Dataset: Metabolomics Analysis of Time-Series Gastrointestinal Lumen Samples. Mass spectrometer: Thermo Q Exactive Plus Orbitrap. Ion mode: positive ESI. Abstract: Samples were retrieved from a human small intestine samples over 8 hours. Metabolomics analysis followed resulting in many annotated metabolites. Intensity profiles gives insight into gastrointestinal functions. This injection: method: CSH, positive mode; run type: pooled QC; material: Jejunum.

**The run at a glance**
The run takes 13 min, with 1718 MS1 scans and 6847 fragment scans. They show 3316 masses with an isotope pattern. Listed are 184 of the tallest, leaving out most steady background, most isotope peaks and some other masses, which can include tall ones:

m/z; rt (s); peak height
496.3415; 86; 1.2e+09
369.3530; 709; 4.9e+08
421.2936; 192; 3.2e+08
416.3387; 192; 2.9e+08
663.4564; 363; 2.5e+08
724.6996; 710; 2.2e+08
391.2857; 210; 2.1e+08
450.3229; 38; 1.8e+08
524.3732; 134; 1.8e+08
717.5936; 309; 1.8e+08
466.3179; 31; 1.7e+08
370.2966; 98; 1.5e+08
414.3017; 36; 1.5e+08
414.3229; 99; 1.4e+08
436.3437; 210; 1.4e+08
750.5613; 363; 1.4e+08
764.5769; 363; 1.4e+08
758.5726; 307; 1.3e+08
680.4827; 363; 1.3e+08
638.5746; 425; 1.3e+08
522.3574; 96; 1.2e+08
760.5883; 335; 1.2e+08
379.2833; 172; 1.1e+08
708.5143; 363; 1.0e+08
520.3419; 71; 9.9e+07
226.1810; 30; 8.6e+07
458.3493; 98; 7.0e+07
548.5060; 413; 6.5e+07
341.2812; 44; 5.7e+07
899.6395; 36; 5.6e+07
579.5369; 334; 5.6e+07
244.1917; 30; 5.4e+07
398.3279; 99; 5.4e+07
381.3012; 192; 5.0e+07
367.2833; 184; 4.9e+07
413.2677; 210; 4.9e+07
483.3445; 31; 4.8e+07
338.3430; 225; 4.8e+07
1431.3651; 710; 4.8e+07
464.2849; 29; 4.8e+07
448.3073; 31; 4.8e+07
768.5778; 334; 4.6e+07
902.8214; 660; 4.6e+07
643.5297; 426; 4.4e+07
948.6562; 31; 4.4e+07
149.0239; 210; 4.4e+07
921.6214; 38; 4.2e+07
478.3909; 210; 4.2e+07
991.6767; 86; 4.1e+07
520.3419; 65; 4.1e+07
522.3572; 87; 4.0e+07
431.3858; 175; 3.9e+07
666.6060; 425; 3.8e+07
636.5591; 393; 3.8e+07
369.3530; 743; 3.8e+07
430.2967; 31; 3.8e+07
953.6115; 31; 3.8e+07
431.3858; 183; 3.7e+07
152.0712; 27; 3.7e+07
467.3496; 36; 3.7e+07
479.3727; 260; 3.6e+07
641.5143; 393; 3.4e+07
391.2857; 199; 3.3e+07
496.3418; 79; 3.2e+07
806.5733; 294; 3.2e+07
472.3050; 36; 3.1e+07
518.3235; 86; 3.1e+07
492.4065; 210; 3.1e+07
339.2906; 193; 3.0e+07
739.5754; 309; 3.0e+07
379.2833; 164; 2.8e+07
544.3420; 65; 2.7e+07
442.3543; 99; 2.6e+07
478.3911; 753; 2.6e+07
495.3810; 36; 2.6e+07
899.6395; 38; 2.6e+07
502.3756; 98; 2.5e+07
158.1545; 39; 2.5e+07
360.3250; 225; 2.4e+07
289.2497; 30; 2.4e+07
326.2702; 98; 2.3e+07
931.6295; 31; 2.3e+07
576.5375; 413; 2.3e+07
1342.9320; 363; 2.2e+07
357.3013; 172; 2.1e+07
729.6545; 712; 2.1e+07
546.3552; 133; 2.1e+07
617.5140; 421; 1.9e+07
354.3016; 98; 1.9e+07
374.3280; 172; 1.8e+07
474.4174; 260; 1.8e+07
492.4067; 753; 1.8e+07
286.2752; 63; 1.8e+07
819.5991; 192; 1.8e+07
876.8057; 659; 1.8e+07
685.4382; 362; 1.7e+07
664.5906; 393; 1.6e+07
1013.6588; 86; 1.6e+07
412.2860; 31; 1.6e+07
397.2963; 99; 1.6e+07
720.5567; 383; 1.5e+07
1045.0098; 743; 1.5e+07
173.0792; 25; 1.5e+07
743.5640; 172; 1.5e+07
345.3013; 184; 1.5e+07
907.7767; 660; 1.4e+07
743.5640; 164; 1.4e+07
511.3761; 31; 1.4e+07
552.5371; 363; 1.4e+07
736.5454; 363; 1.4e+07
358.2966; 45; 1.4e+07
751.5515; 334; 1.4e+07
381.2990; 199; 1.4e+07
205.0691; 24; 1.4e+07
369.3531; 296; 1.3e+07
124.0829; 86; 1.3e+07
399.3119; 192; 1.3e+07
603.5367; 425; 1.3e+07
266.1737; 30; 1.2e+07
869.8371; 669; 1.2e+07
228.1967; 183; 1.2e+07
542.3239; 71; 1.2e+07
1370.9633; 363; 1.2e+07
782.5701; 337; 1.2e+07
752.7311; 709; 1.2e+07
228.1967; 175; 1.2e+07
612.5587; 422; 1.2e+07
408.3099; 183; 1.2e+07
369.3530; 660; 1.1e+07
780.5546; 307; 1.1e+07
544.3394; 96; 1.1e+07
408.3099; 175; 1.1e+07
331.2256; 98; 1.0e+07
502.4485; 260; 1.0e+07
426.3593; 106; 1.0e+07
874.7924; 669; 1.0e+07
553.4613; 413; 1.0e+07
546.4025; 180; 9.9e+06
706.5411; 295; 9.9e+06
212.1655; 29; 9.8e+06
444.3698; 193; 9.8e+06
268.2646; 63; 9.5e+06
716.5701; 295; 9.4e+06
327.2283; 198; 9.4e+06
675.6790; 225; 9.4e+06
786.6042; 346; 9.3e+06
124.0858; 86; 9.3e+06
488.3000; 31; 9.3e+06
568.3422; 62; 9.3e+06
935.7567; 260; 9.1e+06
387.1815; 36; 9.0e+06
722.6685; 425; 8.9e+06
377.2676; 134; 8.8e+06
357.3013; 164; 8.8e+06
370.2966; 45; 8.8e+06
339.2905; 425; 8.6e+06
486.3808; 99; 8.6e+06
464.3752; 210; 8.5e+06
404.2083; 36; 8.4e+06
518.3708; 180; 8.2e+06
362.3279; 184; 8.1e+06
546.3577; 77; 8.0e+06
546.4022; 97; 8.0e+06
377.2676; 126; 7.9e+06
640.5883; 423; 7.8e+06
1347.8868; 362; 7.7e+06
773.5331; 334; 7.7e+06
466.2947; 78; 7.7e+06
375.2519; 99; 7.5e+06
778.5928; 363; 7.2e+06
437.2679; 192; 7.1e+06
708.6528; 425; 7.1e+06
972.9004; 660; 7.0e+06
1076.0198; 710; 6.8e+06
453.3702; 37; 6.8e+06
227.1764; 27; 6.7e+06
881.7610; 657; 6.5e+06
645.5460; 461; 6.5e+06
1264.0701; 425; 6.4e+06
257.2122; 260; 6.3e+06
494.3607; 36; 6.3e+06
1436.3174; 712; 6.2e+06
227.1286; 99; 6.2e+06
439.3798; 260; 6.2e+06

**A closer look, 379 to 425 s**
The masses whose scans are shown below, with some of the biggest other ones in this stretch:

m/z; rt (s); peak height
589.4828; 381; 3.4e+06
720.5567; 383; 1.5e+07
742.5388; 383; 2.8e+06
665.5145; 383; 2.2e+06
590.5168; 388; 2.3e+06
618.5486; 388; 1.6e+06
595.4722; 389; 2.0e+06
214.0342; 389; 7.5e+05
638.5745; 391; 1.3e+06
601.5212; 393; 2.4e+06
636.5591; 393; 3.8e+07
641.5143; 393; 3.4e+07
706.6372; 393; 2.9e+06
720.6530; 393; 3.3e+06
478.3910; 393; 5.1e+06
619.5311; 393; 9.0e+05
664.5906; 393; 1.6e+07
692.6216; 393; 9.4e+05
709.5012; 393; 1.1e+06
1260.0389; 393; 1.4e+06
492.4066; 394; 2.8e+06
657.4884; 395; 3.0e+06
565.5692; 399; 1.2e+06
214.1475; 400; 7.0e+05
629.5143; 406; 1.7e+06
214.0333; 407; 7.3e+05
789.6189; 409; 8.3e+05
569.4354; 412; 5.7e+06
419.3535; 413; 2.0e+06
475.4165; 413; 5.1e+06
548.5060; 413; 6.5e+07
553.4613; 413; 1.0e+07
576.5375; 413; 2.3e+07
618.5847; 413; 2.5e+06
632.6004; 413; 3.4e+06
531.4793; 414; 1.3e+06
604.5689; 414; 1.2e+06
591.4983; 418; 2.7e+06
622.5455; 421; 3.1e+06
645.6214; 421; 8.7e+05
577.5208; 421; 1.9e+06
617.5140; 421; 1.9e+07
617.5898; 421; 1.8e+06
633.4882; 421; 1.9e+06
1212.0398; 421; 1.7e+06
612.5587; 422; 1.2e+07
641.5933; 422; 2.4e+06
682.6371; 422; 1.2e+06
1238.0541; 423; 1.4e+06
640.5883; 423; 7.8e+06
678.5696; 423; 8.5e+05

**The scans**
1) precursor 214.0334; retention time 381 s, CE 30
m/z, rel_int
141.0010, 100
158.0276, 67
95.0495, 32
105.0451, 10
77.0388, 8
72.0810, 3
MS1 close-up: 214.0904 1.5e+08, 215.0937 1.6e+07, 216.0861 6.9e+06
Unknown. The spectrum may be mixed.

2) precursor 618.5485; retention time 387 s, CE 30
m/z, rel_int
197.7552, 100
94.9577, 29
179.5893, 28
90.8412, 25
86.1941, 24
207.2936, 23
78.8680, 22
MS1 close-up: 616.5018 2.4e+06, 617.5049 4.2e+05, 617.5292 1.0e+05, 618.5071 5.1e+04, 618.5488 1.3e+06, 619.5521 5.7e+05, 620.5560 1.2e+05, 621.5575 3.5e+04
The ion is C39H72NO4+. Another ion of the same compound would help confirm this.

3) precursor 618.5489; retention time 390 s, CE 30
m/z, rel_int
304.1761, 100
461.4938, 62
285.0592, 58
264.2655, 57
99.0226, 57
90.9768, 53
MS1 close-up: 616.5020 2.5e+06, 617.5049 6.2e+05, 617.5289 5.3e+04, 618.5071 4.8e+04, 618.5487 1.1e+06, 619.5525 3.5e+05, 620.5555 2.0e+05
The ion is C39H72NO4+. Another ion of the same compound would help confirm this.

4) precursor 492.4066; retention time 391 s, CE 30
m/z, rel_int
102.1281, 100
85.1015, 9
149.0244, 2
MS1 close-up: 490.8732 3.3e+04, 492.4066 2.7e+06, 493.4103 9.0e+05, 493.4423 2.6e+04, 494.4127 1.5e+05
Ion formula probably C30H54NO4+.
Annotated peaks: 85.1015 = C6H13+

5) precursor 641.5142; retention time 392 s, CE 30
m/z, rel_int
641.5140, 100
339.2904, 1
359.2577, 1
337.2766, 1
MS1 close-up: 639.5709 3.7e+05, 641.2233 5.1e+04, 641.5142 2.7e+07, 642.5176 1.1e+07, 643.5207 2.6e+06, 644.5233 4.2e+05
Ion C39H70NaO5+, likely [M+Na]+ of C39H70O5; structure open. Likely class: Glycerolipids.
Annotated peaks: 339.2904 = C21H39O3+; 359.2577 = C21H36NaO3+; 641.5140 = precursor

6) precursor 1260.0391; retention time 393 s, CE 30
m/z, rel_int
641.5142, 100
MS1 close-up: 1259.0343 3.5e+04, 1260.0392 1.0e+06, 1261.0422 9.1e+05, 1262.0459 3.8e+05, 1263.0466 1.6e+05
Comes out with scan 5, and the two masses fit one molecule, C39H70O5, as [M+Na]+ there and [2M+Na]+ here. So this ion is probably C78H140NaO10+.

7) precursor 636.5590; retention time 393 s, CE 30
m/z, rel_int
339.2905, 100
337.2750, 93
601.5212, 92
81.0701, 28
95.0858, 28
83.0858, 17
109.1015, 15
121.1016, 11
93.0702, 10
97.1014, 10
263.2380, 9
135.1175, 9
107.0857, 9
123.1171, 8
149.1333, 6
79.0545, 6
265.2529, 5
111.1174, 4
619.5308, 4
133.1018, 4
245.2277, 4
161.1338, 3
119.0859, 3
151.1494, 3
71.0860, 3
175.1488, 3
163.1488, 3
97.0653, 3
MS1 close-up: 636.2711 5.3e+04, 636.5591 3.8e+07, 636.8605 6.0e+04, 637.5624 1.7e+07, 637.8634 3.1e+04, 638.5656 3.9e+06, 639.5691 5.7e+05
Elutes with scan 5, and the two masses fit one molecule, C39H70O5, as [M+Na]+ there and [M+NH4]+ here. Fragments are those of a diacylglycerol. Mass fits DG 18:1_18:2, C39H70O5, as [M+NH4]+.
Annotated peaks: 79.0545 = C6H7+; 81.0701 = C6H9+; 83.0858 = C6H11+; 93.0702 = C7H9+; 95.0858 = C7H11+; 97.1014 = C7H13+; 107.0857 = C8H11+; 109.1015 = C8H13+; 111.1174 = C8H15+; 121.1016 = C9H13+; 123.1171 = C9H15+; 135.1175 = C10H15+; 149.1333 = C11H17+; 263.2380 = C18H31O+; 265.2529 = C18H33O+; 337.2750 = C21H37O3+; 339.2905 = C21H39O3+; 601.5212 = C39H69O4+; 619.5308 = C39H71O5+

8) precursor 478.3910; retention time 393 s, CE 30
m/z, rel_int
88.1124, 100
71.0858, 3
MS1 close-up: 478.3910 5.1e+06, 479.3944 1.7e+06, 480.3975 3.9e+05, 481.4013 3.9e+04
Ion formula probably C29H52NO4+.
Annotated peaks: 88.1124 = C5H14N+

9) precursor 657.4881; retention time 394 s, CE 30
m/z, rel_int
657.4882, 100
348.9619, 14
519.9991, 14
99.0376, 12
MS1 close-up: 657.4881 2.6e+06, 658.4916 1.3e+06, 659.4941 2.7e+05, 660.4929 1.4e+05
The ion is C39H70KO5+. Another ion of the same compound would help confirm this.

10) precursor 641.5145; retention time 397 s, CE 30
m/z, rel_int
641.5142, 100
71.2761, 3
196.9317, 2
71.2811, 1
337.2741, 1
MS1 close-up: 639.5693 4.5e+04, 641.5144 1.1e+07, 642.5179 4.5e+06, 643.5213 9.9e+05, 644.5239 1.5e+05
Appears at about the same time as scan 7, and together they fit one molecule, C39H70O5, as [M+NH4]+ there and [M+Na]+ here. That would make the ion C39H70NaO5+.

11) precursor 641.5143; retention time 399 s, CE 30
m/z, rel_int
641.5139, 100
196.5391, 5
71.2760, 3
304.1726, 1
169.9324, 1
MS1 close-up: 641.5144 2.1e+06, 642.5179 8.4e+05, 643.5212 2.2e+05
Elutes with scan 7, and the two masses fit one molecule, C39H70O5, as [M+NH4]+ there and [M+Na]+ here. So this ion is probably C39H70NaO5+.

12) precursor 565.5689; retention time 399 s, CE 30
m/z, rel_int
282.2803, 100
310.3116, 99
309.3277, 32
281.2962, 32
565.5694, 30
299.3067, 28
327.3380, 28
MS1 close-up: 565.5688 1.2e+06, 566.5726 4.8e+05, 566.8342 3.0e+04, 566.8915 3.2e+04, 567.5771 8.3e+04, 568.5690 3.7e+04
Likely N-[2-(hexadecanoylamino)ethyl]octadecanamide, CCCCCCCCCCCCCCCCCC(=O)NCCNC(=O)CCCCCCCCCCCCCCC or a close isomer (C36H72N2O2, [M+H]+). Likely class: Fatty Acyls.
Annotated peaks: 281.2962 = C18H37N2+; 282.2803 = C18H36NO+; 299.3067 = C18H39N2O+; 309.3277 = C20H41N2+; 310.3116 = C20H40NO+; 327.3380 = C20H43N2O+; 565.5694 = precursor

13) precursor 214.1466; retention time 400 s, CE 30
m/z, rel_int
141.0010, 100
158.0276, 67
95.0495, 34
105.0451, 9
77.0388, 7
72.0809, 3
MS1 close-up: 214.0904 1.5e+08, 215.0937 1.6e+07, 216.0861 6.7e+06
Unassigned. The spectrum may be mixed.

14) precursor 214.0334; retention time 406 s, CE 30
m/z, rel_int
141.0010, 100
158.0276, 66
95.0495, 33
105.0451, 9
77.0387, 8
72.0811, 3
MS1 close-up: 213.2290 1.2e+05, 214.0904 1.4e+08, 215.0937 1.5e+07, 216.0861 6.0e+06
Not annotated. The spectrum may be mixed.

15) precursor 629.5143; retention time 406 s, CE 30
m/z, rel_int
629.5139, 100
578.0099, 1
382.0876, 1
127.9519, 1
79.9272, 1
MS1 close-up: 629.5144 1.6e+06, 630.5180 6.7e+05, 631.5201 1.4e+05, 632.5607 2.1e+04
The ion is C38H70NaO5+. A better scan would help confirm this.

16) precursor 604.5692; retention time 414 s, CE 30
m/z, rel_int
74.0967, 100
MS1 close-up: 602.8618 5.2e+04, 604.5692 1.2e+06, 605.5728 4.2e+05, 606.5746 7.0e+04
Fragments with one fitting formula: 74.0967 C4H12N+. Tentative formulas, best first: C39H74NO3+ 0.90. The first would be C39H73NO3 as [M+H]+.

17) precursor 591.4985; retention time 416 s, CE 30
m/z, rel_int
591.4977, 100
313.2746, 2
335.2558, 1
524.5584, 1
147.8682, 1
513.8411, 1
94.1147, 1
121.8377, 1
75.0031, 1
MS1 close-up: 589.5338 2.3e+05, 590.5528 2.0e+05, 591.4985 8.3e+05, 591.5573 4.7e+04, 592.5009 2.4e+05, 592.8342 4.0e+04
The ion is C35H68NaO5+. Another ion of the same compound would help confirm this.

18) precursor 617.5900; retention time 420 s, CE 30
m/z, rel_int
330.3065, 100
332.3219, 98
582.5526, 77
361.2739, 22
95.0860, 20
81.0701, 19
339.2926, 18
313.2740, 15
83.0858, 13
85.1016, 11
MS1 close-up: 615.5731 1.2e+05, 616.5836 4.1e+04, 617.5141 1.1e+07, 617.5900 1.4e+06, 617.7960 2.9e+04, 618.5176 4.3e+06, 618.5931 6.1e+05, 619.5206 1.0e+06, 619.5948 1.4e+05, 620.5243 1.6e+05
Neutral losses: H2O + NH3 to 582.5526. Fragments with one fitting formula: 95.0860 C7H11+, 85.1016 C6H13+, 83.0858 C6H11+, 81.0701 C6H9+. The spectrum may be mixed.

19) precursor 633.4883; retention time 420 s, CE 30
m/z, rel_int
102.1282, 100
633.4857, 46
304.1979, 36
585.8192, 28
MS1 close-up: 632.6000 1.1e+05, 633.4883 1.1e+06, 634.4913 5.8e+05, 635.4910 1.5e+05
The ion is C37H70KO5+. Another ion of the same compound would help confirm this. Much of the strong signal is not assigned to this ion.

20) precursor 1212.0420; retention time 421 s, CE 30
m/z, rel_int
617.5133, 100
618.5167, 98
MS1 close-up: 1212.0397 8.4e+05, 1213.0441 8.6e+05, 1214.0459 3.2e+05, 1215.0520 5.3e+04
Elutes with scan 19, and together they fit one molecule, C37H70O5, as [M+K]+ there and [2M+Na]+ here. So this ion is probably C74H140NaO10+.

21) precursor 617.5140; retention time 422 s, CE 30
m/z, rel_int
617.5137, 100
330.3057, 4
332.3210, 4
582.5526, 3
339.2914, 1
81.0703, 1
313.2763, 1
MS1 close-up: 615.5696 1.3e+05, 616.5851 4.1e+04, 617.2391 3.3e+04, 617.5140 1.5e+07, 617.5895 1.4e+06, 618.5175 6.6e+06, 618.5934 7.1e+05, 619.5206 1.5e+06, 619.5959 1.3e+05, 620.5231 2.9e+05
Elutes with scan 19, and the two masses fit one molecule, C37H70O5, as [M+K]+ there and [M+Na]+ here. That would make the ion C37H70NaO5+.

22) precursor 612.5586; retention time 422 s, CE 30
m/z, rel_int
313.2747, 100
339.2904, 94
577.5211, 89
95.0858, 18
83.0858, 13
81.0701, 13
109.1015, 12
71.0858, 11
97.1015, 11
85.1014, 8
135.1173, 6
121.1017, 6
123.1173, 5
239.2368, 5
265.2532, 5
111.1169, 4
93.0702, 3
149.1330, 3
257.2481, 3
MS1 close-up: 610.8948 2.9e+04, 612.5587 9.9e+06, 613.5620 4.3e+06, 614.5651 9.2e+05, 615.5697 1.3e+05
Comes out with scan 19, and the two masses fit one molecule, C37H70O5, as [M+K]+ there and [M+NH4]+ here. Lipid: DG 16:0_18:1 (C37H70O5, [M+NH4]+).
Annotated peaks: 71.0858 = C5H11+; 81.0701 = C6H9+; 83.0858 = C6H11+; 85.1014 = C6H13+; 95.0858 = C7H11+; 97.1015 = C7H13+; 109.1015 = C8H13+; 121.1017 = C9H13+; 123.1173 = C9H15+; 135.1173 = C10H15+; 265.2532 = C18H33O+; 313.2747 = C19H37O3+; 339.2904 = C21H39O3+; 577.5211 = C37H69O4+

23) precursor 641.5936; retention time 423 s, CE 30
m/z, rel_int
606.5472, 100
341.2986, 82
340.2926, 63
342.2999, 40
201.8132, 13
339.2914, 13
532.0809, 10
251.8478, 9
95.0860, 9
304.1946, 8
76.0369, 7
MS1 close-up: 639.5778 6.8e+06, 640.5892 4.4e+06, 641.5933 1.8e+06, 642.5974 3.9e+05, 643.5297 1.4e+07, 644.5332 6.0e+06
The ion is C39H78NO5+. The selected precursor is its M+1 isotope peak.

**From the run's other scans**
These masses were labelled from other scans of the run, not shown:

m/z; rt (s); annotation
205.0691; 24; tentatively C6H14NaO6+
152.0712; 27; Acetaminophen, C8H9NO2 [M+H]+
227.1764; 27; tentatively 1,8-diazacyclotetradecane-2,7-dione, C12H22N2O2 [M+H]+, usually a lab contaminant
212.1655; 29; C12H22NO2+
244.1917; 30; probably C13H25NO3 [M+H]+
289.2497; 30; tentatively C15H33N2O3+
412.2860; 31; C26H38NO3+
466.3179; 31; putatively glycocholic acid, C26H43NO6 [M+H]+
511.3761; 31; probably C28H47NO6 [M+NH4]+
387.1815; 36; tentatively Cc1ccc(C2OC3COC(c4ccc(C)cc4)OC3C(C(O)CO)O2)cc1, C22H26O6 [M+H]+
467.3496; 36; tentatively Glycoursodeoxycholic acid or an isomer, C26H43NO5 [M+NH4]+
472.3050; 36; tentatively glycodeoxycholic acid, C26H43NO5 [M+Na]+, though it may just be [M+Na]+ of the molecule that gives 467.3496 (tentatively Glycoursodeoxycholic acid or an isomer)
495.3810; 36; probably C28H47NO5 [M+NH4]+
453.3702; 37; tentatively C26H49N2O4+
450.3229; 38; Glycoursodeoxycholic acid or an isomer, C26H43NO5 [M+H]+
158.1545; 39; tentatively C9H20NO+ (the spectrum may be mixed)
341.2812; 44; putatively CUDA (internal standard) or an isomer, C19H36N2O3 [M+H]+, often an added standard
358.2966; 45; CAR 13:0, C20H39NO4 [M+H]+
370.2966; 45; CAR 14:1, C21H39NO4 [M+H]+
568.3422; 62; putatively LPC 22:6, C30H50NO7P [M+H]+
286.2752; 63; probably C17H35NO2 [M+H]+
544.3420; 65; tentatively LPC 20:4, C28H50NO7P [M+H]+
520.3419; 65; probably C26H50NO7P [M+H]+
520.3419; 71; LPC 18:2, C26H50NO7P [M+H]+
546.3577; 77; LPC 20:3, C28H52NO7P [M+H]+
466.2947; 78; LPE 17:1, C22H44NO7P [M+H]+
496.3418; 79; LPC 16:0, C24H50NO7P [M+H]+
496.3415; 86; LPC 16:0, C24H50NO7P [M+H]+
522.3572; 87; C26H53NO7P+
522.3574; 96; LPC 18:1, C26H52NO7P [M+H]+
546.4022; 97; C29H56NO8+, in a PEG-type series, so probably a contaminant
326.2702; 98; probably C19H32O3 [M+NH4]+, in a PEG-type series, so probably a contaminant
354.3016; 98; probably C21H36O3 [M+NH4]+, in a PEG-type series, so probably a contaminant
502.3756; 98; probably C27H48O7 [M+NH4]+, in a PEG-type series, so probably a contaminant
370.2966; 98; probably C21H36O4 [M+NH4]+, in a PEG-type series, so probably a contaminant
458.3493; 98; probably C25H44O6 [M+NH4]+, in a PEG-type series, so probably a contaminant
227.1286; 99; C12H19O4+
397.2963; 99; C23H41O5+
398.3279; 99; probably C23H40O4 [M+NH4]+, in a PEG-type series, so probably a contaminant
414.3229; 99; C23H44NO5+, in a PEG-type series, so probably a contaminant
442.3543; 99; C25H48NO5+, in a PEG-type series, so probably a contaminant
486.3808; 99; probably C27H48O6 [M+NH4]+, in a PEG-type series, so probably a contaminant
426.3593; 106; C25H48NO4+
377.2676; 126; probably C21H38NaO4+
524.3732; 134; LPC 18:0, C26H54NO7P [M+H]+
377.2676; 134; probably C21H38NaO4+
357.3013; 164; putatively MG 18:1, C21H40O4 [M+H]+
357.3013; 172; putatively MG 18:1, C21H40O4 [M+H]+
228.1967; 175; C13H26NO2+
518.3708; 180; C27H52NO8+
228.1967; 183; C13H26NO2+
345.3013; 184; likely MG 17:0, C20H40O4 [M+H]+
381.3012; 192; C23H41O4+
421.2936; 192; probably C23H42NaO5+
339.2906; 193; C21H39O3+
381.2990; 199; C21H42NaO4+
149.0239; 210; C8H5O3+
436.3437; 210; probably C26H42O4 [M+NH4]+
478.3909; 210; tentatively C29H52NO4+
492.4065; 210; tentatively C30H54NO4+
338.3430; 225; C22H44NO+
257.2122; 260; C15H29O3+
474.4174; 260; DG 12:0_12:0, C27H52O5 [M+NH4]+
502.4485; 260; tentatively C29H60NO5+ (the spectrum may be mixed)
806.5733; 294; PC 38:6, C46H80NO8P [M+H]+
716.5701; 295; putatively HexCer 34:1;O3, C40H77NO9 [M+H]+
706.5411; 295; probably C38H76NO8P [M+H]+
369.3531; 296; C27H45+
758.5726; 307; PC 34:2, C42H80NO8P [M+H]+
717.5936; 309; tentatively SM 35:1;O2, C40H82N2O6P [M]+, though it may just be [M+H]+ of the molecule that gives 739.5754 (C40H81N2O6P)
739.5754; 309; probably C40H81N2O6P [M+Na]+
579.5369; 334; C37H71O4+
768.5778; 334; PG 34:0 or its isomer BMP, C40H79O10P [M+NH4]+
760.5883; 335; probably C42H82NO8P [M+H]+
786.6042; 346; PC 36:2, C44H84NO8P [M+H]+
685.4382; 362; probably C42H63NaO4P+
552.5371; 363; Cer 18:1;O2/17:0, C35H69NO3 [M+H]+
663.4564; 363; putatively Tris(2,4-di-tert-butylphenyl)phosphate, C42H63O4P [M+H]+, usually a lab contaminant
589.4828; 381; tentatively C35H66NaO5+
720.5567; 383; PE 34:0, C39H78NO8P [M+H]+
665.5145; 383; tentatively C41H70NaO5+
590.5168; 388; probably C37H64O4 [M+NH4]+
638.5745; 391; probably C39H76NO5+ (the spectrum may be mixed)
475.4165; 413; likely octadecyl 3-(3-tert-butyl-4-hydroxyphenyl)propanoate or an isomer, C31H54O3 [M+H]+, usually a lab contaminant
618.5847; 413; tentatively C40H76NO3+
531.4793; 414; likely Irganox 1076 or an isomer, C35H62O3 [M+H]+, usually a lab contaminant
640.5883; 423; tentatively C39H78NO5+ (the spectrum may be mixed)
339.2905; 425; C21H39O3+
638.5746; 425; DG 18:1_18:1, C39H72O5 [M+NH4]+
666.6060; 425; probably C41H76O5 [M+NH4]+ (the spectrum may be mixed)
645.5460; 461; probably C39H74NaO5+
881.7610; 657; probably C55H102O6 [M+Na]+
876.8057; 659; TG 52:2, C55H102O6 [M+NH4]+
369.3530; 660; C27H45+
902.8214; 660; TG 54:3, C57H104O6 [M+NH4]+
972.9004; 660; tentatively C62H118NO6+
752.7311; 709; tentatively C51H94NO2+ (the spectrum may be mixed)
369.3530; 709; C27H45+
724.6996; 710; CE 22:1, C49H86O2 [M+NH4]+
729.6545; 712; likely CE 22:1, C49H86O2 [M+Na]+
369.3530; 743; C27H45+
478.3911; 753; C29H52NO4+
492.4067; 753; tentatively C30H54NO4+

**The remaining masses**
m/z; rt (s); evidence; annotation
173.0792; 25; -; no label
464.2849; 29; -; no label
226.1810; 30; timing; probably [M+H-H2O]+ of the molecule that gives 244.1917 (C13H25NO3)
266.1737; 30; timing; probably [M+Na]+ of the molecule that gives 244.1917 (C13H25NO3)
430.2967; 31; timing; probably [M+H-2H2O]+ of the molecule that gives 466.3179 (putatively glycocholic acid)
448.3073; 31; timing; probably [M+H-H2O]+ of the molecule that gives 466.3179 (putatively glycocholic acid)
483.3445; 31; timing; probably [M+NH4]+ of the molecule that gives 466.3179 (putatively glycocholic acid)
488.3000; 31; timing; probably [M+Na]+ of the molecule that gives 466.3179 (putatively glycocholic acid)
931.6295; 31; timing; probably [2M+H]+ of the molecule that gives 466.3179 (putatively glycocholic acid)
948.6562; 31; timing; probably [2M+NH4]+ of the molecule that gives 466.3179 (putatively glycocholic acid)
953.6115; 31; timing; probably [2M+Na]+ of the molecule that gives 466.3179 (putatively glycocholic acid)
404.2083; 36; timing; probably [M+NH4]+ of the molecule that gives 387.1815 (C22H26O6)
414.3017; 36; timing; probably [M+H-2H2O]+ of the molecule that gives 467.3496 (tentatively Glycoursodeoxycholic acid or an isomer)
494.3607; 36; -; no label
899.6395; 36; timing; probably [2M+H]+ of the molecule that gives 467.3496 (tentatively Glycoursodeoxycholic acid or an isomer)
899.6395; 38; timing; probably [2M+H]+ of the molecule that gives 450.3229 (Glycoursodeoxycholic acid or an isomer)
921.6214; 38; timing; probably [2M+Na]+ of the molecule that gives 450.3229 (Glycoursodeoxycholic acid or an isomer)
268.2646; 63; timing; probably [M+H-H2O]+ of the molecule that gives 286.2752 (C17H35NO2)
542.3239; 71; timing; probably [M+Na]+ of the molecule that gives 520.3419 (LPC 18:2)
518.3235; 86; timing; probably [M+Na]+ of the molecule that gives 496.3415 (LPC 16:0)
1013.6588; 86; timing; probably [2M+Na]+ of the molecule that gives 496.3415 (LPC 16:0)
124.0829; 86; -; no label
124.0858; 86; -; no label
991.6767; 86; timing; probably [2M+H]+ of the molecule that gives 496.3415 (LPC 16:0)
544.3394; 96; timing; probably [M+Na]+ of the molecule that gives 522.3574 (LPC 18:1)
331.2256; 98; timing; probably [M+Na]+ of the molecule that gives 326.2702 (C19H32O3), in a PEG-type series, so probably a contaminant
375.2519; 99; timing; probably [M+Na]+ of the molecule that gives 370.2966 (C21H36O4), in a PEG-type series, so probably a contaminant
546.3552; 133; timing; probably [M+Na]+ of the molecule that gives 524.3732 (LPC 18:0)
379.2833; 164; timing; probably [M+Na]+ of the molecule that gives 357.3013 (putatively MG 18:1)
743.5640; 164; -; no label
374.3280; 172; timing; probably [M+NH4]+ of the molecule that gives 357.3013 (putatively MG 18:1)
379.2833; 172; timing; probably [M+Na]+ of the molecule that gives 357.3013 (putatively MG 18:1)
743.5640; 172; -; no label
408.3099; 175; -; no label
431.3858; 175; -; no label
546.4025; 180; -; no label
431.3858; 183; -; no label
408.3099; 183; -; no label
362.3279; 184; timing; probably [M+NH4]+ of the molecule that gives 345.3013 (likely MG 17:0)
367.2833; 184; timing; probably [M+Na]+ of the molecule that gives 345.3013 (likely MG 17:0)
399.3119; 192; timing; probably [M+H]+ of the molecule that gives 421.2936 (C23H42O5)
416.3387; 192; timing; probably [M+NH4]+ of the molecule that gives 421.2936 (C23H42O5)
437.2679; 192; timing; probably [M+K]+ of the molecule that gives 421.2936 (C23H42O5)
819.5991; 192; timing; probably [2M+Na]+ of the molecule that gives 421.2936 (C23H42O5)
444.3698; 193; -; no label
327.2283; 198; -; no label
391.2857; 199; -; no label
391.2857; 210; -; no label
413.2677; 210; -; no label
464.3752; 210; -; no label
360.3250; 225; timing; probably [M+Na]+ of the molecule that gives 338.3430 (C22H43NO)
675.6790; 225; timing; probably [2M+H]+ of the molecule that gives 338.3430 (C22H43NO)
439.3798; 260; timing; probably [M+H-H2O]+ of the molecule that gives 474.4174 (DG 12:0_12:0)
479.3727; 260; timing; probably [M+Na]+ of the molecule that gives 474.4174 (DG 12:0_12:0)
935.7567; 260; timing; probably [2M+Na]+ of the molecule that gives 474.4174 (DG 12:0_12:0)
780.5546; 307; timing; probably [M+Na]+ of the molecule that gives 758.5726 (PC 34:2)
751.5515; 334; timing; probably [M+H]+ of the molecule that gives 768.5778 (PG 34:0 or its isomer BMP)
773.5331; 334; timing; probably [M+Na]+ of the molecule that gives 768.5778 (PG 34:0 or its isomer BMP)
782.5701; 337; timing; probably [M+Na]+ of the molecule that gives 760.5883 (C42H82NO8P)
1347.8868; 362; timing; probably [2M+Na]+ of the molecule that gives 663.4564 (putatively Tris(2,4-di-tert-butylphenyl)phosphate), usually a lab contaminant
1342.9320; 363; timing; probably [2M+NH4]+ of the molecule that gives 663.4564 (putatively Tris(2,4-di-tert-butylphenyl)phosphate), usually a lab contaminant
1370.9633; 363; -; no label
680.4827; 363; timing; probably [M+NH4]+ of the molecule that gives 663.4564 (putatively Tris(2,4-di-tert-butylphenyl)phosphate), usually a lab contaminant
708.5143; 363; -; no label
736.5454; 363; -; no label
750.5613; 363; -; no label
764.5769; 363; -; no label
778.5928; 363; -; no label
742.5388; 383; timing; probably [M+Na]+ of the molecule that gives 720.5567 (PE 34:0)
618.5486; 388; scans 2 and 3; probably C39H72NO4+
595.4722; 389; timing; probably [M+Na]+ of the molecule that gives 590.5168 (C37H64O4)
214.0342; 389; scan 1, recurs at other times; no label (perhaps background, or a peak's tail)
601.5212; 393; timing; probably [M+H-H2O]+ of the molecule that gives 636.5591 (DG 18:1_18:2)
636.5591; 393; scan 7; DG 18:1_18:2, C39H70O5 [M+NH4]+
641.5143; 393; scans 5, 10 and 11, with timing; probably [M+Na]+ of the molecule that gives 636.5591 (DG 18:1_18:2)
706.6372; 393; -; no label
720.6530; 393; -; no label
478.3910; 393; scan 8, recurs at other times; tentatively C29H52NO4+ (perhaps background, or a peak's tail)
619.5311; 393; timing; probably [M+H]+ of the molecule that gives 636.5591 (DG 18:1_18:2)
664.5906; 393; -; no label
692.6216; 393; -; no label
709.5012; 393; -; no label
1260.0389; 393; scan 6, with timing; probably [2M+Na]+ of the molecule that gives 636.5591 (DG 18:1_18:2)
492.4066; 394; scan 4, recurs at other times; tentatively C30H54NO4+ (perhaps background, or a peak's tail)
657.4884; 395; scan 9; probably C39H70KO5+
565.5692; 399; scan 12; likely N-[2-(hexadecanoylamino)ethyl]octadecanamide or an isomer, C36H72N2O2 [M+H]+, usually a lab contaminant
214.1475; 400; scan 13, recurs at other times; no label (perhaps background, or a peak's tail)
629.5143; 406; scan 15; probably C38H70NaO5+
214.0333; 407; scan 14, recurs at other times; no label (perhaps background, or a peak's tail)
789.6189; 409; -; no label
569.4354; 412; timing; probably [M+K]+ of the molecule that gives 531.4793 (likely Irganox 1076 or an isomer), usually a lab contaminant
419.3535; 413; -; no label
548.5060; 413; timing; probably [M+NH4]+ of the molecule that gives 531.4793 (likely Irganox 1076 or an isomer), usually a lab contaminant
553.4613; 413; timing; probably [M+Na]+ of the molecule that gives 531.4793 (likely Irganox 1076 or an isomer), usually a lab contaminant
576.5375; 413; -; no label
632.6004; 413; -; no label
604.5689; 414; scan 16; no label
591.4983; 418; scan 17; probably C35H68NaO5+
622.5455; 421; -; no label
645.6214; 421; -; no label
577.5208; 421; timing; probably [M+H-H2O]+ of the molecule that gives 612.5587 (DG 16:0_18:1)
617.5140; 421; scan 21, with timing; probably [M+Na]+ of the molecule that gives 612.5587 (DG 16:0_18:1)
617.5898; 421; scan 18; no label
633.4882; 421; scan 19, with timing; probably [M+K]+ of the molecule that gives 612.5587 (DG 16:0_18:1)
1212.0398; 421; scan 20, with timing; probably [2M+Na]+ of the molecule that gives 612.5587 (DG 16:0_18:1)
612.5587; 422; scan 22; DG 16:0_18:1, C37H70O5 [M+NH4]+
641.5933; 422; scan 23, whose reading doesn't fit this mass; no label
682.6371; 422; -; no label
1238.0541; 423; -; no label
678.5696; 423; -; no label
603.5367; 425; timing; probably [M+H-H2O]+ of the molecule that gives 638.5746 (DG 18:1_18:1)
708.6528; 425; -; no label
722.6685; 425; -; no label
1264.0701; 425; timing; probably [2M+Na]+ of the molecule that gives 638.5746 (DG 18:1_18:1)
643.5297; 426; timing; probably [M+Na]+ of the molecule that gives 638.5746 (DG 18:1_18:1)
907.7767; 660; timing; probably [M+Na]+ of the molecule that gives 902.8214 (TG 54:3)
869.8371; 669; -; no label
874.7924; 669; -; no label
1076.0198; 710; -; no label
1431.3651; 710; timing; probably [2M+NH4]+ of the molecule that gives 724.6996 (CE 22:1)
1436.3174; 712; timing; probably [2M+Na]+ of the molecule that gives 729.6545 (likely CE 22:1)
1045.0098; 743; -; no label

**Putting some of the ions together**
- At 30 s, 3 masses probably come from one molecule, C13H25NO3: 244.1917 [M+H]+, 266.1737 [M+Na]+ and 226.1810 [M+H-H2O]+.
- At 31 s, 8 masses probably come from one molecule, putatively glycocholic acid (C26H43NO6): 466.3179 [M+H]+, 488.3000 [M+Na]+, 483.3445 [M+NH4]+, 448.3073 [M+H-H2O]+, 430.2967 [M+H-2H2O]+, 931.6295 [2M+H]+, 953.6115 [2M+Na]+ and 948.6562 [2M+NH4]+.
- At 36 s, 2 masses probably come from one molecule, tentatively Cc1ccc(C2OC3COC(c4ccc(C)cc4)OC3C(C(O)CO)O2)cc1 (C22H26O6): 387.1815 [M+H]+ and 404.2083 [M+NH4]+.
- At 36 s, 3 masses probably come from one molecule, tentatively Glycoursodeoxycholic acid or an isomer (C26H43NO5): 467.3496 [M+NH4]+, 414.3017 [M+H-2H2O]+ and 899.6395 [2M+H]+.
- At 38 s, 3 masses probably come from one molecule, Glycoursodeoxycholic acid or an isomer (C26H43NO5): 450.3229 [M+H]+, 899.6395 [2M+H]+ and 921.6214 [2M+Na]+.
- At 63 s, 2 masses probably come from one molecule, C17H35NO2: 286.2752 [M+H]+ and 268.2646 [M+H-H2O]+.
- At 71 s, 2 masses probably come from one molecule, LPC 18:2 (C26H50NO7P): 520.3419 [M+H]+ and 542.3239 [M+Na]+.
- At 86 s, 4 masses probably come from one molecule, LPC 16:0 (C24H50NO7P): 496.3415 [M+H]+, 518.3235 [M+Na]+, 991.6767 [2M+H]+ and 1013.6588 [2M+Na]+.
- At 96 s, 2 masses probably come from one molecule, LPC 18:1 (C26H52NO7P): 522.3574 [M+H]+ and 544.3394 [M+Na]+.
- At 98 s, 2 masses probably come from one molecule, C19H32O3, in a PEG-type series, so probably a contaminant: 326.2702 [M+NH4]+ and 331.2256 [M+Na]+.
- At 98 s, 2 masses probably come from one molecule, C21H36O4, in a PEG-type series, so probably a contaminant: 370.2966 [M+NH4]+ and 375.2519 [M+Na]+.
- At 134 s, 2 masses probably come from one molecule, LPC 18:0 (C26H54NO7P): 524.3732 [M+H]+ and 546.3552 [M+Na]+.
- At 164 s, 2 masses probably come from one molecule, putatively MG 18:1 (C21H40O4): 357.3013 [M+H]+ and 379.2833 [M+Na]+.
- At 172 s, 3 masses probably come from one molecule, putatively MG 18:1 (C21H40O4): 357.3013 [M+H]+, 379.2833 [M+Na]+ and 374.3280 [M+NH4]+.
- At 184 s, 3 masses probably come from one molecule, likely MG 17:0 (C20H40O4): 345.3013 [M+H]+, 367.2833 [M+Na]+ and 362.3279 [M+NH4]+.
- At 192 s, 5 masses probably come from one molecule, C23H42O5: 421.2936 [M+Na]+, 399.3119 [M+H]+, 416.3387 [M+NH4]+, 437.2679 [M+K]+ and 819.5991 [2M+Na]+.
- At 225 s, 3 masses probably come from one molecule, C22H43NO: 338.3430 [M+H]+, 360.3250 [M+Na]+ and 675.6790 [2M+H]+.
- At 260 s, 4 masses probably come from one molecule, DG 12:0_12:0 (C27H52O5): 474.4174 [M+NH4]+, 479.3727 [M+Na]+, 439.3798 [M+H-H2O]+ and 935.7567 [2M+Na]+.
- At 307 s, 2 masses probably come from one molecule, PC 34:2 (C42H80NO8P): 758.5726 [M+H]+ and 780.5546 [M+Na]+.
- At 334 s, 3 masses probably come from one molecule, PG 34:0 or its isomer BMP (C40H79O10P): 768.5778 [M+NH4]+, 751.5515 [M+H]+ and 773.5331 [M+Na]+.
- At 335 s, 2 masses probably come from one molecule, C42H82NO8P: 760.5883 [M+H]+ and 782.5701 [M+Na]+.
- At 363 s, 4 masses probably come from one molecule, putatively Tris(2,4-di-tert-butylphenyl)phosphate (C42H63O4P), usually a lab contaminant: 663.4564 [M+H]+, 680.4827 [M+NH4]+, 1347.8868 [2M+Na]+ and 1342.9320 [2M+NH4]+.
- At 383 s, 2 masses probably come from one molecule, PE 34:0 (C39H78NO8P): 720.5567 [M+H]+ and 742.5388 [M+Na]+.
- At 388 s, 2 masses probably come from one molecule, C37H64O4: 590.5168 [M+NH4]+ and 595.4722 [M+Na]+.
- At 393 s, 5 masses probably come from one molecule, DG 18:1_18:2 (C39H70O5): 636.5591 [M+NH4]+, 619.5311 [M+H]+, 641.5143 [M+Na]+, 601.5212 [M+H-H2O]+ and 1260.0389 [2M+Na]+.
- At 414 s, 4 masses probably come from one molecule, likely Irganox 1076 or an isomer (C35H62O3), usually a lab contaminant: 531.4793 [M+H]+, 553.4613 [M+Na]+, 548.5060 [M+NH4]+ and 569.4354 [M+K]+.
- At 422 s, 5 masses probably come from one molecule, DG 16:0_18:1 (C37H70O5): 612.5587 [M+NH4]+, 617.5140 [M+Na]+, 633.4882 [M+K]+, 577.5208 [M+H-H2O]+ and 1212.0398 [2M+Na]+.
- At 425 s, 4 masses probably come from one molecule, DG 18:1_18:1 (C39H72O5): 638.5746 [M+NH4]+, 643.5297 [M+Na]+, 603.5367 [M+H-H2O]+ and 1264.0701 [2M+Na]+.
- At 660 s, 2 masses probably come from one molecule, TG 54:3 (C57H104O6): 902.8214 [M+NH4]+ and 907.7767 [M+Na]+.
- At 710 s, 2 masses probably come from one molecule, CE 22:1 (C49H86O2): 724.6996 [M+NH4]+ and 1431.3651 [2M+NH4]+.
- At 712 s, 2 masses probably come from one molecule, likely CE 22:1 (C49H86O2): 729.6545 [M+Na]+ and 1436.3174 [2M+Na]+.